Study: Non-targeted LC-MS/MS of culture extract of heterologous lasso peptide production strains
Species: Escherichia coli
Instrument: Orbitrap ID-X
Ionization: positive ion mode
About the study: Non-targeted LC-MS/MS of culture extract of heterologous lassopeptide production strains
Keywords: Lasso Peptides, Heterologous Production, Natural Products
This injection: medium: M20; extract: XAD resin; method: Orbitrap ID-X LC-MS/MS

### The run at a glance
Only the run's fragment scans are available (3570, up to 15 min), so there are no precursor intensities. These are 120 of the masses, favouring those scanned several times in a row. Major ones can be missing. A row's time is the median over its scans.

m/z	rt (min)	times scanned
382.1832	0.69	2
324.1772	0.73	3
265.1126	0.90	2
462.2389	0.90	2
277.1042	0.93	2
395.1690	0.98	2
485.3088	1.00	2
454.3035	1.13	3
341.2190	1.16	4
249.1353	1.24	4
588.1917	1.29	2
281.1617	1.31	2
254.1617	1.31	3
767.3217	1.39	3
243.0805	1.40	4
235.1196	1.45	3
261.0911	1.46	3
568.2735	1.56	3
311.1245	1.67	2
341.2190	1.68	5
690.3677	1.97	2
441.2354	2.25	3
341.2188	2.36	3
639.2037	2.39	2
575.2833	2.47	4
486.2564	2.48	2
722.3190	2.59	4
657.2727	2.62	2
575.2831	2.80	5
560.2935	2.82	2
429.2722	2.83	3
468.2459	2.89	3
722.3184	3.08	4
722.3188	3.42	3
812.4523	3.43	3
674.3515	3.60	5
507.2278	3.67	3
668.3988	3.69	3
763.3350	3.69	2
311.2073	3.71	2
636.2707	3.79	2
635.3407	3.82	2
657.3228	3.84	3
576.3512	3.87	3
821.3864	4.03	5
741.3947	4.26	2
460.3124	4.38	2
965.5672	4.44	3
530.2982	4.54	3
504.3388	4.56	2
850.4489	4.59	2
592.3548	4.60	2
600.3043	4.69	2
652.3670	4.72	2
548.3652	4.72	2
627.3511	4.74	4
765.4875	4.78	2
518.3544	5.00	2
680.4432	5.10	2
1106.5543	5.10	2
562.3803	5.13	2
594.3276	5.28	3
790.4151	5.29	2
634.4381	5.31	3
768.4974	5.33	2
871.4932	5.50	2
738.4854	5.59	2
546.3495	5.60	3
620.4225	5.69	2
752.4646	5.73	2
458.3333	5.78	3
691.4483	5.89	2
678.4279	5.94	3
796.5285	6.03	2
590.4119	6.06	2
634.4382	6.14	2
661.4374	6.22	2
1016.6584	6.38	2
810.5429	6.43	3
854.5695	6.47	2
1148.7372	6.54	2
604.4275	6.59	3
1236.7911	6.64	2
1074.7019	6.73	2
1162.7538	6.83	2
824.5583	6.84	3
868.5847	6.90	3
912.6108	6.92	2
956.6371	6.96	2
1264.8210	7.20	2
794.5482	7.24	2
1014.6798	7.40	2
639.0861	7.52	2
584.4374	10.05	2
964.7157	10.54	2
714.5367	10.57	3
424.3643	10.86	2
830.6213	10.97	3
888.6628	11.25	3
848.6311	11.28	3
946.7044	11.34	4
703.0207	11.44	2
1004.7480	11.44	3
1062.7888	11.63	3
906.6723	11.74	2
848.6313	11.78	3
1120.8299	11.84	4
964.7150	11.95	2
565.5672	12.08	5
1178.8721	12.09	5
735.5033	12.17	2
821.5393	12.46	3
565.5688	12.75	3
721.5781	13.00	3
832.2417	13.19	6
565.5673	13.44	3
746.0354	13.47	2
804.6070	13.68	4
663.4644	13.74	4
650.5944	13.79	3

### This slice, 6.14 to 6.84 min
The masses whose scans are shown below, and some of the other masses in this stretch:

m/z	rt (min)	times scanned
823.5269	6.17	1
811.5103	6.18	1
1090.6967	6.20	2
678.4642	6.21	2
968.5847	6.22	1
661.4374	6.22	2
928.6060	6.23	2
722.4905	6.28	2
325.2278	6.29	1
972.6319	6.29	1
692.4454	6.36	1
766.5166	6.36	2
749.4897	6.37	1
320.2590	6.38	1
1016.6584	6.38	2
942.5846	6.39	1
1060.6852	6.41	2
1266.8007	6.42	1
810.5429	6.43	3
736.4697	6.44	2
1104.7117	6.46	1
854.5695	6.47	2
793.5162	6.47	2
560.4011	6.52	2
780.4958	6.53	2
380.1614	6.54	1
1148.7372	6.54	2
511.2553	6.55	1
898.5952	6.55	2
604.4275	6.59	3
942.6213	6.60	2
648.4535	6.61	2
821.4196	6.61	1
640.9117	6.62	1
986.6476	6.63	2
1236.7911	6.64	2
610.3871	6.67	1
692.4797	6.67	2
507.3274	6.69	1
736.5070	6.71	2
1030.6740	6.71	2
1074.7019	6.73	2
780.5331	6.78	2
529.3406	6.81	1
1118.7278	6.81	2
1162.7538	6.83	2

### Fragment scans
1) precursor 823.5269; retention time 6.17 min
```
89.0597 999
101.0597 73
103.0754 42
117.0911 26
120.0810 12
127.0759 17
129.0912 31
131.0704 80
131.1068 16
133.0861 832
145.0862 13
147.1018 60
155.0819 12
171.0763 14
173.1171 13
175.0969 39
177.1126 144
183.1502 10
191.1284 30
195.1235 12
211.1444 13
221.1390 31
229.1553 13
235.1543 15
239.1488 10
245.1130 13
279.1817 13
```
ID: Low-mass fragments fit 147.1018 C7H15O3+, 131.0704 C6H11O3+, 101.0597 C5H9O2+, 89.0597 C4H9O2+. Commonly read as 89.0597 (polyethylene glycol unit), though other structures fit.

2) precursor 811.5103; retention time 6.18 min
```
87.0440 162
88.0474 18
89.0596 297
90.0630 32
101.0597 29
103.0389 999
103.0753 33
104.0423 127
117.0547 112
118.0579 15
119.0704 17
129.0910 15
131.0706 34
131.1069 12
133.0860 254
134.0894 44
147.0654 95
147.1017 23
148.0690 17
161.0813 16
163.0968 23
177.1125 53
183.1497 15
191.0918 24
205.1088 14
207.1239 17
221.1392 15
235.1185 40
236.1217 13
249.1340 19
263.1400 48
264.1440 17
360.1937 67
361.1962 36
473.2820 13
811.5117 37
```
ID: Tentative composition C42H67N8O8+. This ion alone may not settle the call. Confidence 0.54.
Peak formulas, by exact mass: 811.5117 C42H67N8O8+ precursor; 360.1937 C20H22N7+; 263.1400 C14H19N2O3+; 147.0654 C6H11O4+; 117.0547 C5H9O3+; 103.0389 C4H7O3+; 87.0440 C4H7O2+

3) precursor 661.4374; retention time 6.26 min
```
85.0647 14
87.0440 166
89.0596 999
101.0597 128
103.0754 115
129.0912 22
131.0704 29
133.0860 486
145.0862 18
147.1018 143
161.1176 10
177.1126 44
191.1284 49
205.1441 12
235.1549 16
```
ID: Composition C31H65O14+; not identified further. This ion alone may not settle the call. Confidence 0.92.
Peak formulas, by exact mass: 191.1284 C9H19O4+; 177.1126 C8H17O4+; 147.1018 C7H15O3+; 103.0754 C5H11O2+; 101.0597 C5H9O2+; 89.0596 C4H9O2+; 87.0440 C4H7O2+

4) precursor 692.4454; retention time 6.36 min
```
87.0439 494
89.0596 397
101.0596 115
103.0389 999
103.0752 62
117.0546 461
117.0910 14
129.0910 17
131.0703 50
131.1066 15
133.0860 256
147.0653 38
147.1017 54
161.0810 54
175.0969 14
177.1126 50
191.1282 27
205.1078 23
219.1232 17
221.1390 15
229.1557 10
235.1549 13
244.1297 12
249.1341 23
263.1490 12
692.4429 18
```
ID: Ion C31H66NO15+, likely [M+NH4]+ of C31H62O15; structure open. Confidence 0.99. Class: Carboxylic acids and derivatives.
Ranked candidates for C31H62O15 [M+NH4]+: COCCOCCOCCOCCOCCOCCOCCOCCOCCOCCOCCOCCOCC(=O)OC(C)(C)C (18%); COC(=O)CCOCCOCCOCCOCCOCCOCCOCCOCCOCCOCCOCCOCCOC(C)C (17%); CC(C)(C)OC(=O)CCOCCOCCOCCOCCOCCOCCOCCOCCOCCOCCOCCOCCO (12%); none of these (53%)
Peak formulas, by exact mass: 692.4429 C31H66NO15+ precursor; 177.1126 C8H17O4+; 161.0810 C7H13O4+; 147.1017 C7H15O3+; 131.0703 C6H11O3+; 117.0546 C5H9O3+; 103.0752 C5H11O2+; 103.0389 C4H7O3+; 101.0596 C5H9O2+; 89.0596 C4H9O2+; 87.0439 C4H7O2+

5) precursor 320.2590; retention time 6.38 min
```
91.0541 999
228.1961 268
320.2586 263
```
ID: Ion C20H34NO2+, likely [M]+ of C20H34NO2; structure open. Confidence 0.94. Class: Benzene and substituted derivatives.
Ranked candidates for C20H34NO2 [M]+: C[N+](C)(CCCCCCCCCCC(=O)O)Cc1ccccc1 (in silico) (17%); none of these (83%)
Peak formulas, by exact mass: 320.2586 C20H34NO2+ precursor; 228.1961 C13H26NO2+ (loss of C7H8); 91.0541 C7H7+

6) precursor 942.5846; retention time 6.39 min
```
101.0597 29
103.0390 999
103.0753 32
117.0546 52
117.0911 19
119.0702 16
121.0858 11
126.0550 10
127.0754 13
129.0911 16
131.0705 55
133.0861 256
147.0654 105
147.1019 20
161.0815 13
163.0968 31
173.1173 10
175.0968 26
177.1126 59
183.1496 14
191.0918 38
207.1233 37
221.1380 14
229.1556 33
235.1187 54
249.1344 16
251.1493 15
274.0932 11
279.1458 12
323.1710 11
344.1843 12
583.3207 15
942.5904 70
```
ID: Low-mass fragments fit 147.0654 C6H11O4+, 131.0705 C6H11O3+, 117.0546 C5H9O3+, 103.0390 C4H7O3+.

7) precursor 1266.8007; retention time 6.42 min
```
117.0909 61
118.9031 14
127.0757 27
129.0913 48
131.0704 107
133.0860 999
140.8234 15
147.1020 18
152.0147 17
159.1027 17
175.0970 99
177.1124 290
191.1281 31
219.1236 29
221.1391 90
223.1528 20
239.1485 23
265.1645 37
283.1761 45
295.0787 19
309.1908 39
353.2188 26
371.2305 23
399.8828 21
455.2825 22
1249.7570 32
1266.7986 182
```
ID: Low-mass fragments fit 131.0704 C6H11O3+, 117.0909 C6H13O2+.

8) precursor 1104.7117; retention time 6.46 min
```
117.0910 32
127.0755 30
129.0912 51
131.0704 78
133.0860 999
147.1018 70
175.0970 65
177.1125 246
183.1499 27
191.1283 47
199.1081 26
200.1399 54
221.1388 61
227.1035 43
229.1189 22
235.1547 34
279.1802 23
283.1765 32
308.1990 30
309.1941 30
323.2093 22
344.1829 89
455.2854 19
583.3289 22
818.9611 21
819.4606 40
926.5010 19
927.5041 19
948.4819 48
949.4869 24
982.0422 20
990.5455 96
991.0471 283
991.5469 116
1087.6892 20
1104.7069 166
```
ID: Low-mass fragments fit 147.1018 C7H15O3+, 131.0704 C6H11O3+, 129.0912 C7H13O2+.

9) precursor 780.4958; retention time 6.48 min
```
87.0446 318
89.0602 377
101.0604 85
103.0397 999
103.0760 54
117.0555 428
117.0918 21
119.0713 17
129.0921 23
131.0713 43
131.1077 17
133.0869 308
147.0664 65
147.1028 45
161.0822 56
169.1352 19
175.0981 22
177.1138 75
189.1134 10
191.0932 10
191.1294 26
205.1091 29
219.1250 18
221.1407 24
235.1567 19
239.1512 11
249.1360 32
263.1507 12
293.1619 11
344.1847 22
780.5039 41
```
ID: Ion C35H74NO17+, likely [M+NH4]+ of C35H70O17; structure open. Confidence 0.96.
Ranked candidates for C35H70O17 [M+NH4]+: COCCOCCOCCOCCOCCOCCOCCOCCOCCOCCOCCOCCOCCOCCOCC(=O)OC(C)(C)C (34%); CC(C)(C)OC(=O)CCOCCOCCOCCOCCOCCOCCOCCOCCOCCOCCOCCOCCOCCOCCO (4%); none of these (62%)
Peak formulas, by exact mass: 780.5039 C35H74NO17+ precursor; 131.0713 C6H11O3+; 117.0555 C5H9O3+; 103.0760 C5H11O2+; 103.0397 C4H7O3+; 101.0604 C5H9O2+; 89.0602 C4H9O2+; 87.0446 C4H7O2+

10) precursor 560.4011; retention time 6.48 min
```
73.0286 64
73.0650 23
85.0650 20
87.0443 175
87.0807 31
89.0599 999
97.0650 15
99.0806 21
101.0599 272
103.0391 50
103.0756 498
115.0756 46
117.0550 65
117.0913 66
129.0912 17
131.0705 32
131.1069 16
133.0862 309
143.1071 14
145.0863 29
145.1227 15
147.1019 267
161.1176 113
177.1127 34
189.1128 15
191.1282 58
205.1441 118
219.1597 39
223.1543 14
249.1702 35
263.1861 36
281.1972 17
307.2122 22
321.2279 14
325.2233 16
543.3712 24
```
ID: Ion C26H58NO11+, likely [M+NH4]+ of C26H54O11; structure open. Confidence 0.96. Class: Organooxygen compounds.
Peak formulas, by exact mass: 205.1441 C10H21O4+; 191.1282 C9H19O4+; 161.1176 C8H17O3+; 147.1019 C7H15O3+; 117.0913 C6H13O2+; 117.0550 C5H9O3+; 115.0756 C6H11O2+; 103.0756 C5H11O2+; 103.0391 C4H7O3+; 101.0599 C5H9O2+; 89.0599 C4H9O2+; 87.0443 C4H7O2+; 73.0286 C3H5O2+

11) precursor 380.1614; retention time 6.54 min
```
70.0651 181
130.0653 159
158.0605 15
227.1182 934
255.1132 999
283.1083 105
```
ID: Composition C21H22N3O4+; not identified further. Confidence 0.97.
Peak formulas, by exact mass: 283.1083 C16H15N2O3+ (loss of C5H7NO); 255.1132 C15H15N2O2+; 227.1182 C14H15N2O+; 130.0653 C9H8N+; 70.0651 C4H8N+

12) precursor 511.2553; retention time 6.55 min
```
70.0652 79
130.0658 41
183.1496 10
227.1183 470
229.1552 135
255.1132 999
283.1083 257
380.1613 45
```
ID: Ion C27H35N4O6+, likely [M+H]+ of C27H34N4O6; structure open. Confidence 0.95.
Peak formulas, by exact mass: 380.1613 C21H22N3O4+; 283.1083 C16H15N2O3+; 255.1132 C15H15N2O2+; 229.1552 C11H21N2O3+; 227.1183 C14H15N2O+; 130.0658 C9H8N+; 70.0652 C4H8N+

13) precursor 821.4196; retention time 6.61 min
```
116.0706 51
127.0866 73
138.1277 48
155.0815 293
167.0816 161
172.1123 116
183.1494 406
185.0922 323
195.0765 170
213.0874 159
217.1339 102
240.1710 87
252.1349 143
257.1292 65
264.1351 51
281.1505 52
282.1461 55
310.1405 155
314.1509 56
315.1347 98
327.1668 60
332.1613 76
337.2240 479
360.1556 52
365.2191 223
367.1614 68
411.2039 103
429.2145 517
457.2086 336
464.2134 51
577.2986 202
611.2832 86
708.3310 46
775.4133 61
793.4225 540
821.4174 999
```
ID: Ion C41H57N8O10+, likely [M+H]+ of C41H56N8O10; structure open. Confidence 0.97.
Peak formulas, by exact mass: 821.4174 C41H57N8O10+ precursor; 793.4225 C40H57N8O9+ (loss of CO); 775.4133 C40H55N8O8+ (loss of CH2O2); 577.2986 C27H41N6O8+; 464.2134 C21H30N5O7+; 337.2240 C17H29N4O3+; 314.1509 C17H20N3O3+; 264.1351 C13H18N3O3+; 257.1292 C15H17N2O2+; 252.1349 C12H18N3O3+; 240.1710 C12H22N3O2+; 217.1339 C13H17N2O+; 213.0874 C9H13N2O4+; 195.0765 C9H11N2O3+; 185.0922 C8H13N2O3+; 183.1494 C10H19N2O+; 172.1123 C12H14N+; 167.0816 C8H11N2O2+; 155.0815 C7H11N2O2+; 138.1277 C9H16N+; 127.0866 C6H11N2O+; 116.0706 C5H10NO2+

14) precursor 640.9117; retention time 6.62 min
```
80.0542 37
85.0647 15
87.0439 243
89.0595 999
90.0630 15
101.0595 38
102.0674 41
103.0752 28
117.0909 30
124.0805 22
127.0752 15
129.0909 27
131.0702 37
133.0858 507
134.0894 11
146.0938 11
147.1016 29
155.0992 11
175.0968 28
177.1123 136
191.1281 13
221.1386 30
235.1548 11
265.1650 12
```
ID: Low-mass fragments fit 89.0595 C4H9O2+, 87.0439 C4H7O2+. Commonly read as 89.0595 (polyethylene glycol unit), though other structures fit.

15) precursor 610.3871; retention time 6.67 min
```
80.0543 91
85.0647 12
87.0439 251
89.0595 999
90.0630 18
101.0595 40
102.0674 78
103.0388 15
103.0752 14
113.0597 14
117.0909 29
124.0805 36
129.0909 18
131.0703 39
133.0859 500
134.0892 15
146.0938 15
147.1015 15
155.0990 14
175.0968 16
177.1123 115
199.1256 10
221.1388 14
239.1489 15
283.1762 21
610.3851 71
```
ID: Formula candidates: C33H57NO7P+ 0.72. The first would be C33H56NO7P as [M+H]+. Assuming C33H57NO7P+: fragment formulas: 101.0595 C5H9O2+, 87.0439 C4H7O2+.

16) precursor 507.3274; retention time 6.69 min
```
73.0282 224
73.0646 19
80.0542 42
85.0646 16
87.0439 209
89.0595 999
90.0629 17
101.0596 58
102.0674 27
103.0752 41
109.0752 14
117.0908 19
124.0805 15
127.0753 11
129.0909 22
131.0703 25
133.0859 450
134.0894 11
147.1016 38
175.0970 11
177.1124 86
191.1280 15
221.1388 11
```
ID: Low-mass fragments fit 101.0596 C5H9O2+, 89.0595 C4H9O2+, 87.0439 C4H7O2+, 73.0282 C3H5O2+. Commonly read as 89.0595 (polyethylene glycol unit), though other structures fit. Formula candidates: C24H47N2O9+ 0.15.

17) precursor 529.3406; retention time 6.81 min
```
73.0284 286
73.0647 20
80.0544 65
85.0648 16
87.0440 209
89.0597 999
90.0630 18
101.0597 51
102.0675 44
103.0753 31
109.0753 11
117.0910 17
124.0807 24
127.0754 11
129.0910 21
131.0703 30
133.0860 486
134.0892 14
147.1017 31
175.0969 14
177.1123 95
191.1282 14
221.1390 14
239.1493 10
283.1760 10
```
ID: Low-mass fragments fit 101.0597 C5H9O2+, 89.0597 C4H9O2+, 87.0440 C4H7O2+, 73.0284 C3H5O2+. Commonly read as 89.0597 (polyethylene glycol unit), though other structures fit.

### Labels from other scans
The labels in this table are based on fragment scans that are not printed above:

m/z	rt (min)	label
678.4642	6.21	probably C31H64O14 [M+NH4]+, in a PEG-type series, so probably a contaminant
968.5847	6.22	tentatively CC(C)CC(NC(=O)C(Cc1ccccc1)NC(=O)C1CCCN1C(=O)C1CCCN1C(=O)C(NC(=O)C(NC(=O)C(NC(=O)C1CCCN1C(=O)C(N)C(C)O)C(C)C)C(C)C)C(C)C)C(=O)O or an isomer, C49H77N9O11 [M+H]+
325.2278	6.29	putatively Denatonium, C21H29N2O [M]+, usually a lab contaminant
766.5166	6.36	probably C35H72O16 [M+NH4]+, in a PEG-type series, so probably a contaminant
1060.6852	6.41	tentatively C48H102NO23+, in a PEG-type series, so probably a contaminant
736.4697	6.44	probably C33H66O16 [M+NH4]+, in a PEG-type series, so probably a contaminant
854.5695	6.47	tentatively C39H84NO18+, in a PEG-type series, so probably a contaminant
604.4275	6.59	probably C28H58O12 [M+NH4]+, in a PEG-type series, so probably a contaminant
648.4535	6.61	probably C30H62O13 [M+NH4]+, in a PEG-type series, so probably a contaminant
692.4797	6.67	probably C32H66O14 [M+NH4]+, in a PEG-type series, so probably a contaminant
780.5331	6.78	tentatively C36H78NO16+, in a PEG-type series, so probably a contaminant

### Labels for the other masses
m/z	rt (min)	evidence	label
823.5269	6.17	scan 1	not assigned
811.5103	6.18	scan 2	tentatively C42H67N8O8+
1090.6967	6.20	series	likely an ethoxylated polymer, one of a series with steps of C2H4O
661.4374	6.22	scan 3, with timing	probably [M+H]+ of the molecule that gives 678.4642 (C31H64O14), in a PEG-type series, so probably a contaminant
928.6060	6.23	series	likely an ethoxylated polymer, one of a series with steps of C2H4O
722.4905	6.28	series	likely an ethoxylated polymer, one of a series with steps of C2H4O
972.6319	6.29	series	likely an ethoxylated polymer, one of a series with steps of C2H4O
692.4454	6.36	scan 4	probably C31H62O15 [M+NH4]+, in a PEG-type series, so probably a contaminant
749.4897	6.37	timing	probably [M+H]+ of the molecule that gives 766.5166 (C35H72O16), in a PEG-type series, so probably a contaminant
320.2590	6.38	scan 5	probably C20H34NO2 [M]+
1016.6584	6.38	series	likely an ethoxylated polymer, one of a series with steps of C2H4O
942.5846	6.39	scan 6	not assigned
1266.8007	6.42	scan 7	not assigned
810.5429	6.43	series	likely an ethoxylated polymer, one of a series with steps of C2H4O
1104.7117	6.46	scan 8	not assigned
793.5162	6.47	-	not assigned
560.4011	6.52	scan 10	probably C26H54O11 [M+NH4]+, in a PEG-type series, so probably a contaminant
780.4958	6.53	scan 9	probably C35H70O17 [M+NH4]+, in a PEG-type series, so probably a contaminant
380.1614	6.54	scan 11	C21H22N3O4+
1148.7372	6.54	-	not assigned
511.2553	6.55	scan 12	probably C27H34N4O6 [M+H]+
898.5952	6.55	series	likely an ethoxylated polymer, one of a series with steps of C2H4O
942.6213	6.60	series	likely an ethoxylated polymer, one of a series with steps of C2H4O
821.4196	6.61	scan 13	probably C41H56N8O10 [M+H]+
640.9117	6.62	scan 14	not assigned
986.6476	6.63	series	likely an ethoxylated polymer, one of a series with steps of C2H4O
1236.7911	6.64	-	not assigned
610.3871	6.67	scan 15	not assigned
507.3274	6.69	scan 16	not assigned
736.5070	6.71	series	likely an ethoxylated polymer, one of a series with steps of C2H4O
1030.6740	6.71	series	likely an ethoxylated polymer, one of a series with steps of C2H4O
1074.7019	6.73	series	likely an ethoxylated polymer, one of a series with steps of C2H4O
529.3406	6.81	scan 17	not assigned
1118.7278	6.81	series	likely an ethoxylated polymer, one of a series with steps of C2H4O
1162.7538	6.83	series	likely an ethoxylated polymer, one of a series with steps of C2H4O

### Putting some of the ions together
- At 6.21 min, 2 masses probably come from one molecule, C31H64O14, in a PEG-type series, so probably a contaminant: 678.4642 [M+NH4]+ and 661.4374 [M+H]+.
- At 6.36 min, 2 masses probably come from one molecule, C35H72O16, in a PEG-type series, so probably a contaminant: 766.5166 [M+NH4]+ and 749.4897 [M+H]+.